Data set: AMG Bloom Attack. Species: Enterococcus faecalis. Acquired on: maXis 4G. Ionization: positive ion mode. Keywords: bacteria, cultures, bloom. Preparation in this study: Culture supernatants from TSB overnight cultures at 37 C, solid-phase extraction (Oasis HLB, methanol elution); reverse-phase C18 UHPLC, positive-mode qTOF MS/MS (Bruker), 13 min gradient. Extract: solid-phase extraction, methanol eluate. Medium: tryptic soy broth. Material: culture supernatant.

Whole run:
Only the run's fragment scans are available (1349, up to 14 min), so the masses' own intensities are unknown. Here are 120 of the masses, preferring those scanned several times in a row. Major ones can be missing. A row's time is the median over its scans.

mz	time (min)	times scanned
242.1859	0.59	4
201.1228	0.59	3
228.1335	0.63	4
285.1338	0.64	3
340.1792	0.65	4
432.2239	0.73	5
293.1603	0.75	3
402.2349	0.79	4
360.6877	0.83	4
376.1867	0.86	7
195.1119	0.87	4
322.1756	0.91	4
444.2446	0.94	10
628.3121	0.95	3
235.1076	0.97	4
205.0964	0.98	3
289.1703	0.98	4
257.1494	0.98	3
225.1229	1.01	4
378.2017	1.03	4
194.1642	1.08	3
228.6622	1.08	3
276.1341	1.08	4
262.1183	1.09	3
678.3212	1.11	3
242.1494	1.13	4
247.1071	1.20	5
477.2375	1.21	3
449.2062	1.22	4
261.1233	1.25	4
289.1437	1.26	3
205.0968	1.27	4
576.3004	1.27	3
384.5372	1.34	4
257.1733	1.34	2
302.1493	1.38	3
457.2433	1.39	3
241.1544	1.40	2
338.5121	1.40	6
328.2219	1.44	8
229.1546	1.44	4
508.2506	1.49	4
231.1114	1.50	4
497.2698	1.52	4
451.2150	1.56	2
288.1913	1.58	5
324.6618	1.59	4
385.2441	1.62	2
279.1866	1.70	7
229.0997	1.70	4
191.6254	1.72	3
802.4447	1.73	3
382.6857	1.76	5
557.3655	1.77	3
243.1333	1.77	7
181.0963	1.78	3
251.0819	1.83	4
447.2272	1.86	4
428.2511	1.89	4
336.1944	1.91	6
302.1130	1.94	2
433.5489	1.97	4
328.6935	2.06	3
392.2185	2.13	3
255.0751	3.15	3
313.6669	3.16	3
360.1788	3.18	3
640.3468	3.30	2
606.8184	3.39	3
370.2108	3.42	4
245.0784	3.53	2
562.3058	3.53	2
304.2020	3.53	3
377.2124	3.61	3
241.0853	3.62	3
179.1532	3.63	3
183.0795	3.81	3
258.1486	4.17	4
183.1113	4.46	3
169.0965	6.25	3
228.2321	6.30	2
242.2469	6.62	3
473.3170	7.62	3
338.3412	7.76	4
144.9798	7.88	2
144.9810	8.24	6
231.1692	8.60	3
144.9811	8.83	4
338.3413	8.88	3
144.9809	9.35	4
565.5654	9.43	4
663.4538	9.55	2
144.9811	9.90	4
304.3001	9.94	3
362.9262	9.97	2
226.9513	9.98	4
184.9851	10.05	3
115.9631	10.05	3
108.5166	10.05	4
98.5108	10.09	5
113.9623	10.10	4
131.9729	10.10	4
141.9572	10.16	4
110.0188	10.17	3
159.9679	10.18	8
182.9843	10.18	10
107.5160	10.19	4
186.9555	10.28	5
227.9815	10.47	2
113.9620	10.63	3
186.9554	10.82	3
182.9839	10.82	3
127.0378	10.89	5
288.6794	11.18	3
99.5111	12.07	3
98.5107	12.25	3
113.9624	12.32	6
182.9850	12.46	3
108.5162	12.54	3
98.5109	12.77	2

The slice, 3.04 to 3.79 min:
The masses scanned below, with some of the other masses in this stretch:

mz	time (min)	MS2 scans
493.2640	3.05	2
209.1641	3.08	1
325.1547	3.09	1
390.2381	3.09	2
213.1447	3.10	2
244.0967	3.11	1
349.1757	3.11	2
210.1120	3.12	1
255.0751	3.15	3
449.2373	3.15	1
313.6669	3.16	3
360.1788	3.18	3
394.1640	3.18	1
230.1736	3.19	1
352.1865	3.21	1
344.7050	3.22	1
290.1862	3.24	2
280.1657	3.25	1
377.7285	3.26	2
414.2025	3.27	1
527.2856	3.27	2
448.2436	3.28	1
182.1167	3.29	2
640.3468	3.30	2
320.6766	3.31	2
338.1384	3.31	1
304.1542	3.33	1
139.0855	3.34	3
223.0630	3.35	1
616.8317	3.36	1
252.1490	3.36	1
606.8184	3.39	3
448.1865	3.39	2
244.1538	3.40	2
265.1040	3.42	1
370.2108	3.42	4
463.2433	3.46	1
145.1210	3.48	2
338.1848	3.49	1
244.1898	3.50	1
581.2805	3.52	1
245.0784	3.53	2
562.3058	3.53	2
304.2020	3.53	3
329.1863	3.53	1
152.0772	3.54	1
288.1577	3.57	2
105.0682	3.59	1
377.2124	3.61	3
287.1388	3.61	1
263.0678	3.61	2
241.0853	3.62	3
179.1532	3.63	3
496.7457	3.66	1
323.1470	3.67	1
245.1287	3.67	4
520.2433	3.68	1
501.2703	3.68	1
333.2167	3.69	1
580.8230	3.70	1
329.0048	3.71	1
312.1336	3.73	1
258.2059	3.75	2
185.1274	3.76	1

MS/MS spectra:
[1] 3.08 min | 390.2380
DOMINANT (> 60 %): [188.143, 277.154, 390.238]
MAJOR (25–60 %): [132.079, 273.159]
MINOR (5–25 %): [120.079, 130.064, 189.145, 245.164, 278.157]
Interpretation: Tentative composition C21H32N3O4+. Confidence 0.78.
Peak assignments: 120.079 = C8H10N+; 130.064 = C9H8N+; 132.079 = C9H10N+; 188.143 = C13H18N+; 245.164 = C15H21N2O+ (C6H11NO3 lost); 273.159 = C16H21N2O2+ (C5H11NO2 lost); 277.154 = C15H21N2O3+ (C6H11NO lost); 390.238 = precursor

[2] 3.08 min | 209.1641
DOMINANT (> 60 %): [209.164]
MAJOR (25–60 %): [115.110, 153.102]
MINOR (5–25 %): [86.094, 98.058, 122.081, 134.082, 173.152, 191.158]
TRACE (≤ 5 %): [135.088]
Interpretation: Ion C12H21N2O+, likely [M+H]+ of C12H20N2O; structure open. A better scan would help confirm this. Confidence 0.81.
Peak assignments: 98.058 = C5H8NO+ (C7H13N lost); 115.110 = C7H15O+ (C5H6N2 lost); 153.102 = C8H13N2O+ (C4H8 lost); 209.164 = precursor
Candidates for C12H20N2O [M+H]+, with the chance of each: Cc1cc(N(C)CC(C)C)c(CO)cn1: 8%; [4-[butyl(methyl)amino]-6-methyl-3-pyridinyl]methanol, CCCCN(C)c1cc(C)ncc1CO: 3%; not listed: 89%

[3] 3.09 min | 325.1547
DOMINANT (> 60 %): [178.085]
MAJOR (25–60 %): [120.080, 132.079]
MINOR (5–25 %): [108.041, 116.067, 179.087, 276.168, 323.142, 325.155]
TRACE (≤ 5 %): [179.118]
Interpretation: Ion C19H21N2O3+, likely [M+H]+ of C19H20N2O3; structure open. Confidence 0.89.
Peak assignments: 120.080 = C8H10N+; 132.079 = C9H10N+ (C10H11NO3 lost); 178.085 = C10H12NO2+ (C9H9NO lost); 179.118 = C10H15N2O+ (C9H6O2 lost); 325.155 = precursor
Candidates for C19H20N2O3 [M+H]+, with the chance of each: NC(Cc1ccccc1)C(=O)N1Cc2ccccc2CC1C(=O)O: 48%; O=C(O)C(Cc1ccccc1)NC(=O)C1Cc2ccccc2CN1: 14%; not listed: 38%

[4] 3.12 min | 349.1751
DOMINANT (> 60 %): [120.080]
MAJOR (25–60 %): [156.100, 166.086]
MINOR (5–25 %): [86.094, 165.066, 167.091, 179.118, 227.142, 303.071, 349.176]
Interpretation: Tentative composition C18H25N2O5+. Confidence 0.67. Class: Carboxylic acids and derivatives.
Peak assignments: 120.080 = C8H10N+; 156.100 = C8H14NO2+ (C10H11NO3 lost); 165.066 = C8H9N2O2+ (C10H16O3 lost); 166.086 = C9H12NO2+ (C9H13NO3 lost); 179.118 = C10H15N2O+ (C8H10O4 lost); 227.142 = C16H19O+ (C2H6N2O4 lost); 349.176 = precursor
Candidates for C18H24N2O5 [M+H]+, with the chance of each: CC(C)CC(NC(=O)CC=O)C(=O)NC(Cc1ccccc1)C(=O)O: 14%; not listed: 86%

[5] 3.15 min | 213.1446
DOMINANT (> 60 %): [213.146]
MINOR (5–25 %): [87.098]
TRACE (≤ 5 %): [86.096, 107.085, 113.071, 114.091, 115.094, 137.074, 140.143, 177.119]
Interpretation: Small ions: 140.143 C9H18N+.

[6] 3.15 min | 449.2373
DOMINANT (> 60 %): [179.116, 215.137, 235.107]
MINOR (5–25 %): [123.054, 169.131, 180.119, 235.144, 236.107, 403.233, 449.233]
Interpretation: Ion C22H33N4O6+, likely [M+H]+ of C22H32N4O6; structure open. Confidence 0.80.
Peak assignments: 123.054 = C6H7N2O+; 179.116 = C10H15N2O+; 215.137 = C10H19N2O3+; 235.107 = C12H15N2O3+; 235.144 = C13H19N2O2+; 403.233 = C21H31N4O4+ (CH2O2 lost); 449.233 = precursor

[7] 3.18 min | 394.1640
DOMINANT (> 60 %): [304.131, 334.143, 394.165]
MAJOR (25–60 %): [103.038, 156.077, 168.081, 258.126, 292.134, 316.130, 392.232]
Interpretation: Tentative composition C23H24NO5+. Confidence 0.68.
Peak assignments: 103.038 = C4H7O3+; 168.081 = C12H10N+; 258.126 = C19H16N+ (C4H8O5 lost); 292.134 = C19H18NO2+ (C4H6O3 lost); 304.131 = C20H18NO2+ (C3H6O3 lost); 334.143 = C21H20NO3+ (C2H4O2 lost); 394.165 = precursor

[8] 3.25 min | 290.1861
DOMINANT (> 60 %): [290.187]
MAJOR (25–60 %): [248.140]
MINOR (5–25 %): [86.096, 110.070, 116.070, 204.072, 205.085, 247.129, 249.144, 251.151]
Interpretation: Tentative composition C16H24N3O2+. A better scan would help confirm this. Confidence 0.72.
Peak assignments: 86.096 = C5H12N+; 110.070 = C5H8N3+ (C11H16O2 lost); 116.070 = C5H10NO2+ (C11H14N2 lost); 248.140 = C13H18N3O2+ (C3H6 lost); 290.187 = precursor

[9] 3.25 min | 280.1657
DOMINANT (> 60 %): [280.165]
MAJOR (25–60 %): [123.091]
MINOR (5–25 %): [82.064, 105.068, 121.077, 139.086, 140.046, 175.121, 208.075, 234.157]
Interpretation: Ion C14H22N3O3+, likely [M+H]+ of C14H21N3O3; structure open. Confidence 0.84.
Peak assignments: 82.064 = C5H8N+ (C9H14N2O3 lost); 105.068 = C8H9+ (C6H13N3O3 lost); 121.077 = C7H9N2+ (C7H13NO3 lost); 123.091 = C7H11N2+ (C7H11NO3 lost); 139.086 = C7H11N2O+ (C7H11NO2 lost); 140.046 = C5H6N3O2+ (C9H16O lost); 175.121 = C11H15N2+ (C3H7NO3 lost); 234.157 = C13H20N3O+ (CH2O2 lost); 280.165 = precursor

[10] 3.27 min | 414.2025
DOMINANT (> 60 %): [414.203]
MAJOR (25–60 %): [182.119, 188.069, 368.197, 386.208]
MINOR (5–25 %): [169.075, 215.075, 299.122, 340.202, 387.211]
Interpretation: Tentative composition C22H28N3O5+. Confidence 0.61.
Peak assignments: 169.075 = C11H9N2+; 182.119 = C10H16NO2+; 188.069 = C11H10NO2+; 340.202 = C20H26N3O2+ (C2H2O3 lost); 368.197 = C21H26N3O3+ (CH2O2 lost); 386.208 = C21H28N3O4+ (CO lost); 414.203 = precursor

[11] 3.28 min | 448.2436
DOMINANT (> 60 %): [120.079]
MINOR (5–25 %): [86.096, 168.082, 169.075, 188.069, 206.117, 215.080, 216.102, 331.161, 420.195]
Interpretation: Small ions: 86.096 C5H12N+.

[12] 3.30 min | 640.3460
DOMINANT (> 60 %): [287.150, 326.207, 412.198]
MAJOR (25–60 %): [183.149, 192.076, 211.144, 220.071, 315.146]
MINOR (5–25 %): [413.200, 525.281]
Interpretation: Ion C32H46N7O7+, likely [M+H]+ of C32H45N7O7; structure open. Confidence 0.80. Class: Carboxylic acids and derivatives.
Peak assignments: 183.149 = C10H19N2O+; 192.076 = C9H10N3O2+; 211.144 = C11H19N2O2+; 220.071 = C10H10N3O3+; 412.198 = C21H26N5O4+

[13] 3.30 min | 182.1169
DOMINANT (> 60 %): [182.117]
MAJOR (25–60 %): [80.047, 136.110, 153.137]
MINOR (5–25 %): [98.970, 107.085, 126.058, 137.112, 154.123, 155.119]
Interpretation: Ion C10H16NO2+, likely [M+H]+ of C10H15NO2; structure open.

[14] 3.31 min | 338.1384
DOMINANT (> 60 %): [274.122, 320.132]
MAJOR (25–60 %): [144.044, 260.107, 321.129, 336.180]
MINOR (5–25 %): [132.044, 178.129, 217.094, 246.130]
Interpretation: Tentative composition C20H20NO4+.

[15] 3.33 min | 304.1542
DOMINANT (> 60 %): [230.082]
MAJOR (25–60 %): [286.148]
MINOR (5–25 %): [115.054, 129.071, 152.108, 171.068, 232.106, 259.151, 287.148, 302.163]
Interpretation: Tentative composition C17H22NO4+. Confidence 0.87.
Peak assignments: 115.054 = C9H7+ (C8H15NO4 lost); 152.108 = C9H14NO+ (C8H8O3 lost); 230.082 = C13H12NO3+ (C4H10O lost)
Candidates for C17H21NO4 [M+H]+, with the chance of each: Hydromorphinol, CN1CCC23c4c5ccc(O)c4OC2C(O)CCC3(O)C1C5: 20%; not listed: 80%

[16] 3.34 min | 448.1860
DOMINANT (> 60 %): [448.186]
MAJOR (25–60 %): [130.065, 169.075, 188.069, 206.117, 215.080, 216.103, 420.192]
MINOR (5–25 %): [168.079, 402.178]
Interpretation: Tentative composition C25H26N3O5+. A better scan would help confirm this. Confidence 0.81.
Peak assignments: 130.065 = C9H8N+; 168.079 = C12H10N+; 169.075 = C11H9N2+; 188.069 = C11H10NO2+; 206.117 = C12H16NO2+; 215.080 = C12H11N2O2+; 216.103 = C13H14NO2+; 402.178 = C24H24N3O3+ (CH2O2 lost); 420.192 = C24H26N3O4+ (CO lost); 448.186 = precursor

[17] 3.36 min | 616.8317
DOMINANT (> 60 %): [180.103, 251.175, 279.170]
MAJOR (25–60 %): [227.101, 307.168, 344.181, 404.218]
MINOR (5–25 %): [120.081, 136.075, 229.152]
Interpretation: Small ions: 120.081 C8H10N+. Possible markers: 120.081 (phenylalanine immonium).

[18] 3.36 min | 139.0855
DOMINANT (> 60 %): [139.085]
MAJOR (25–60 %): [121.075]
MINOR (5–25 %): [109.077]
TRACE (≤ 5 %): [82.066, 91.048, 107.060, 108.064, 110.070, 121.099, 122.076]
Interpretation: Ion C7H11N2O+, likely [M+H]+ of C7H10N2O; structure open. Confidence 0.83.
Peak assignments: 82.066 = C5H8N+ (C2H3NO lost); 107.060 = C6H7N2+ (CH4O lost); 109.077 = C6H9N2+ (CH2O lost); 121.075 = C7H9N2+ (H2O lost); 139.085 = precursor

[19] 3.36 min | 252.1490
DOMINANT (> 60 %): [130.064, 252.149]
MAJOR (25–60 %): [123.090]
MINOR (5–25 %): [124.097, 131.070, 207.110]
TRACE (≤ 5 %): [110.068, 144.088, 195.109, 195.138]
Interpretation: Ion C16H18N3+, likely [M+H]+ of C16H17N3; structure open. Confidence 0.72. Class: Indoles and derivatives. A better scan would help confirm this.
Peak assignments: 123.090 = C7H11N2+ (C9H7N lost); 130.064 = C9H8N+ (C7H10N2 lost); 252.149 = precursor

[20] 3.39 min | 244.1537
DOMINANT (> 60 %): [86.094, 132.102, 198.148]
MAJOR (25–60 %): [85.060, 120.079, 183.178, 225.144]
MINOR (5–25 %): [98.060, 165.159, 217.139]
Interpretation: Tentative composition C12H22NO4+. Much of the strong signal is not assigned to this ion.

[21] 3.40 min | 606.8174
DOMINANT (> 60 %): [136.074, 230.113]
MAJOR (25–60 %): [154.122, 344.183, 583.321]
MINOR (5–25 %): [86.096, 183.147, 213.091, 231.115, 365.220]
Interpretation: Small ions: 86.096 C5H12N+. Possible markers: 86.096 (leucine or isoleucine immonium).

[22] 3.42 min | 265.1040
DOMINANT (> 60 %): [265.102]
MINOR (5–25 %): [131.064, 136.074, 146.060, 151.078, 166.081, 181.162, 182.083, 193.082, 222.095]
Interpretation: Tentative composition C12H18NaO5+. This ion alone may not settle the call.

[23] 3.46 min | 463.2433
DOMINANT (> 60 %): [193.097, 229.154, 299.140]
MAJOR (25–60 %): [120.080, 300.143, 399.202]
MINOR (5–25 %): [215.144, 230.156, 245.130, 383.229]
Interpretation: Unknown.

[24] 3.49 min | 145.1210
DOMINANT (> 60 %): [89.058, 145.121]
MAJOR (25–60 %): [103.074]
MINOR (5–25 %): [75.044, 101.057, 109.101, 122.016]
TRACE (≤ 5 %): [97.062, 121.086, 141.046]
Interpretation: Ion C8H17O2+, likely [M+H]+ of C8H16O2; structure open. Confidence 0.88. Class: Fatty Acyls. A better scan would help confirm this.
Peak assignments: 75.044 = C3H7O2+ (C5H10 lost); 103.074 = C5H11O2+ (C3H6 lost); 109.101 = C8H13+ (2 H2O lost); 145.121 = precursor
Candidates for C8H16O2 [M+H]+, with the chance of each: octanoate, CCCCCCCC(=O)O: 37%; 6-Methylheptanoic acid, CC(C)CCCCC(=O)O: 7%; Methyl heptanoate, CCCCCCC(=O)OC: 4%; 2-Methylheptanoic acid, CCCCCC(C)C(=O)O: 3%; 5-Methylheptanoic acid, CCC(C)CCCC(=O)O: 3%; not listed: 46%

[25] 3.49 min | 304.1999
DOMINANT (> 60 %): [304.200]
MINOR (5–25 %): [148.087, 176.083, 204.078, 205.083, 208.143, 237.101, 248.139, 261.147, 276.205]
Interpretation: Tentative composition C17H26N3O2+. A better scan would help confirm this. Confidence 0.66.
Peak assignments: 148.087 = C8H10N3+ (C9H16O2 lost); 204.078 = C10H10N3O2+ (C7H16 lost); 208.143 = C11H18N3O+ (C6H8O lost); 248.139 = C13H18N3O2+ (C4H8 lost); 276.205 = C16H26N3O+ (CO lost); 304.200 = precursor

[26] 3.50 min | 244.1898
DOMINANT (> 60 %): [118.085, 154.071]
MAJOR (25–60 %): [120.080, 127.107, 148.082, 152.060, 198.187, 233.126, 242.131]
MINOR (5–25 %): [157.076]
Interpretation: Tentative composition C13H26NO3+. Much of the strong signal is not assigned to this ion.

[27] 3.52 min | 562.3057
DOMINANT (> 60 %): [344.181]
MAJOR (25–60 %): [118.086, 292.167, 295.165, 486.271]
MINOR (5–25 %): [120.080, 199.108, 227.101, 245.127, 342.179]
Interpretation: Small ions: 118.086 C5H12NO2+.

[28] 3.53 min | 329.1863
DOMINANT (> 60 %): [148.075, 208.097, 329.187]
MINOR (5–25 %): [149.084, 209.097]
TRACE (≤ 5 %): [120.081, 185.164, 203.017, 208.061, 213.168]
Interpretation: Tentative composition C19H25N2O3+. Confidence 0.67.
Peak assignments: 148.075 = C9H10NO+ (C10H15NO2 lost); 208.097 = C11H14NO3+ (C8H11N lost); 209.097 = C15H13O+ (C4H12N2O2 lost); 329.187 = precursor

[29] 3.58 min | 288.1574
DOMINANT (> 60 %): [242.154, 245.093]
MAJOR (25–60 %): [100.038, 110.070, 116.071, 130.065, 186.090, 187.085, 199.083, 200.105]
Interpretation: Composition C17H22NO3+; not identified further. A better scan would help confirm this.

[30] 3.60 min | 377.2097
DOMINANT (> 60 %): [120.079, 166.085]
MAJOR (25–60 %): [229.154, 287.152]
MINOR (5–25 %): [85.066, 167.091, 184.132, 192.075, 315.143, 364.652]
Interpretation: Not annotated.

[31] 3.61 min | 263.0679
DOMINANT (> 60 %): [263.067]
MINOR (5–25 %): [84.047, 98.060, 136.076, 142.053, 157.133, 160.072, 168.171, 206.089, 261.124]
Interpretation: Composition C15H12NaO3+; not identified further. This ion alone may not settle the call.

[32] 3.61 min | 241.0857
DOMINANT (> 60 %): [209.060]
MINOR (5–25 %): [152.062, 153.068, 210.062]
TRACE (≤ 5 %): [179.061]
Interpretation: Likely Methyl 2-benzoylbenzoate, COC(=O)c1ccccc1C(=O)c1ccccc1 (C15H12O3, [M+H]+). Confidence 0.78. Class: Benzene and substituted derivatives.
Peak assignments: 153.068 = C12H9+ (C3H4O3 lost); 209.060 = C14H9O2+ (CH4O lost)
Candidates for C15H12O3 [M+H]+, with the chance of each: Methyl 2-benzoylbenzoate, COC(=O)c1ccccc1C(=O)c1ccccc1: 78%; not listed: 22%

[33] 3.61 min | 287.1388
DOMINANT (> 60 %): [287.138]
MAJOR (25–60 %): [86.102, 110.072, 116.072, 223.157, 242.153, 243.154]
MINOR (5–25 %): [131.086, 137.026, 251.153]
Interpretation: Tentative composition C16H19N2O3+. A better scan would help confirm this. Much of the strong signal is not assigned to this ion.

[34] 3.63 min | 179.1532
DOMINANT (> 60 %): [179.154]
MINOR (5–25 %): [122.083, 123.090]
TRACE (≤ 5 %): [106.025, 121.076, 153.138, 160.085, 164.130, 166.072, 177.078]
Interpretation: Ion C11H19N2+, likely [M+H]+ of C11H18N2; structure open. Confidence 0.84.
Peak assignments: 121.076 = C7H9N2+ (C4H10 lost); 123.090 = C7H11N2+ (C4H8 lost); 153.138 = C9H17N2+ (C2H2 lost); 179.154 = precursor
Candidates for C11H18N2 [M+H]+, with the chance of each: Cc1cnc(C)c(CCC(C)C)n1: 38%; 3,5-dimethyl-2-(3-methylbutyl)pyrazine, Cc1cnc(CCC(C)C)c(C)n1: 7%; not listed: 55%

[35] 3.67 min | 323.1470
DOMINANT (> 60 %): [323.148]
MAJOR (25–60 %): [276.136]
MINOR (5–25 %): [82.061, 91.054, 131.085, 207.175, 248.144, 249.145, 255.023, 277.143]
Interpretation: Mass differences fit C2H2O3 to 249.145. Small ions: 131.085 C10H11+.

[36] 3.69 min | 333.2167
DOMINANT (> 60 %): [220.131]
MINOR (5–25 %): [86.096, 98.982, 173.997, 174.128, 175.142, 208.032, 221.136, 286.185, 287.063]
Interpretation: Ion C19H29N2O3+, likely [M+H]+ of C19H28N2O3; structure open. A better scan would help confirm this. Confidence 0.76.
Peak assignments: 86.096 = C5H12N+; 174.128 = C12H16N+ (C7H13NO3 lost); 175.142 = C8H19N2O2+ (C11H10O lost); 220.131 = C13H18NO2+ (C6H11NO lost)

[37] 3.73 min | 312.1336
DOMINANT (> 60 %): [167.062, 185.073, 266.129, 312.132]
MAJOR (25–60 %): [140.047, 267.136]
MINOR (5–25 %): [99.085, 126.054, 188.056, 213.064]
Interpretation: Ion C17H18N3O3+, likely [M+H]+ of C17H17N3O3; structure open.

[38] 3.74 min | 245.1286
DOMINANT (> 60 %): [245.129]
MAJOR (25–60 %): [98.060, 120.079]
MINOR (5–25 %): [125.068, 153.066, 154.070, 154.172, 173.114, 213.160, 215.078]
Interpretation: [M+H]+ of C14H16N2O2; a weak lead is cyclo(L-Phe-D-Pro), O=C1NC(Cc2ccccc2)C(=O)N2CCCC12 or something close to it.

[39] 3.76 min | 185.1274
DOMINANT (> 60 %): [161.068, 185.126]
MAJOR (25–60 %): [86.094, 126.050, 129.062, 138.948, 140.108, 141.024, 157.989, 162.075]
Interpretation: Small ions: 140.108 C8H14NO+.

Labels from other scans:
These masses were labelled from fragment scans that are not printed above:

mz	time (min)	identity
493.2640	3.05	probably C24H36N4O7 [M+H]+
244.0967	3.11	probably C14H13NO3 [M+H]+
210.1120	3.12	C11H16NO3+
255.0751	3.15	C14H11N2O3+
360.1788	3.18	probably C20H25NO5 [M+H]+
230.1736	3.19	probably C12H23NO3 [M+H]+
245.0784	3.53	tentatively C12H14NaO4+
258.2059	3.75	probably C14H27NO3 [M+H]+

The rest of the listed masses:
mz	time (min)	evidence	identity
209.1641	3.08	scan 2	probably C12H20N2O [M+H]+
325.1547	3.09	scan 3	probably C19H20N2O3 [M+H]+
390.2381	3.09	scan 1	tentatively C21H32N3O4+
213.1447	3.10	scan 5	not assigned
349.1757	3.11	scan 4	tentatively C18H25N2O5+
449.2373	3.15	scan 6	probably C22H32N4O6 [M+H]+
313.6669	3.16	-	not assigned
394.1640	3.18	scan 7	tentatively C23H24NO5+
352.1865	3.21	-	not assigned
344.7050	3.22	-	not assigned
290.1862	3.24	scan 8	tentatively C16H24N3O2+
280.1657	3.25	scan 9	probably C14H21N3O3 [M+H]+
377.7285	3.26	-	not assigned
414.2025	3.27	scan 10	tentatively C22H28N3O5+
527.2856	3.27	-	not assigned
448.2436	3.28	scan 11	not assigned
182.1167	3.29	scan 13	probably C10H15NO2 [M+H]+
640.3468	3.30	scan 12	probably C32H45N7O7 [M+H]+
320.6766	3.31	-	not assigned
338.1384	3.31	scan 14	tentatively C20H20NO4+
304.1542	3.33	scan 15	tentatively C17H22NO4+
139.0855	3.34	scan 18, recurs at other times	probably C7H10N2O [M+H]+ (perhaps background, or a peak's tail)
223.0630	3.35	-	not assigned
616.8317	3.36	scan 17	not assigned
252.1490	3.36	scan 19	probably C16H17N3 [M+H]+
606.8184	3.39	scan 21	not assigned
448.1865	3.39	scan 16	tentatively C25H26N3O5+
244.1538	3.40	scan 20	tentatively C12H22NO4+ (the spectrum may be mixed)
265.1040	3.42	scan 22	tentatively C12H18NaO5+
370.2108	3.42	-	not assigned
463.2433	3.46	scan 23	not assigned
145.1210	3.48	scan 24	probably C8H16O2 [M+H]+
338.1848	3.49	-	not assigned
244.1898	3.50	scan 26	tentatively C13H26NO3+ (the spectrum may be mixed)
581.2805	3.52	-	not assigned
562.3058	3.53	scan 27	not assigned
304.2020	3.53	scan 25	tentatively C17H26N3O2+
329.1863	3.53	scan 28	tentatively C19H25N2O3+
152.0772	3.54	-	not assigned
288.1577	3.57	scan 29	probably C17H22NO3+
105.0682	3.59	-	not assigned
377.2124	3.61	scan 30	not assigned
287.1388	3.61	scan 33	tentatively C16H19N2O3+ (the spectrum may be mixed)
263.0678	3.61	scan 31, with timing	probably [M+Na]+ of the molecule that gives 241.0853 (likely Methyl 2-benzoylbenzoate), usually a lab contaminant
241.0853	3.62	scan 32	likely Methyl 2-benzoylbenzoate, C15H12O3 [M+H]+, usually a lab contaminant
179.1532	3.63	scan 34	probably C11H18N2 [M+H]+
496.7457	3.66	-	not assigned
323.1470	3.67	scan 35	not assigned
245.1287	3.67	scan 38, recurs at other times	tentatively cyclo(L-Phe-D-Pro) or an isomer, C14H16N2O2 [M+H]+ (perhaps background, or a peak's tail)
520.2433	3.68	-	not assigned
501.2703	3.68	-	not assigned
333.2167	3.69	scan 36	probably C19H28N2O3 [M+H]+
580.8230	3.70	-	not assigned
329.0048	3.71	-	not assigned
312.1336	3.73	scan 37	probably C17H17N3O3 [M+H]+
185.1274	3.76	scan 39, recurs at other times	not assigned (perhaps background, or a peak's tail)

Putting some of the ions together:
- At 3.62 min, 2 masses probably come from one molecule, likely Methyl 2-benzoylbenzoate (C15H12O3), usually a lab contaminant: 241.0853 [M+H]+ and 263.0678 [M+Na]+.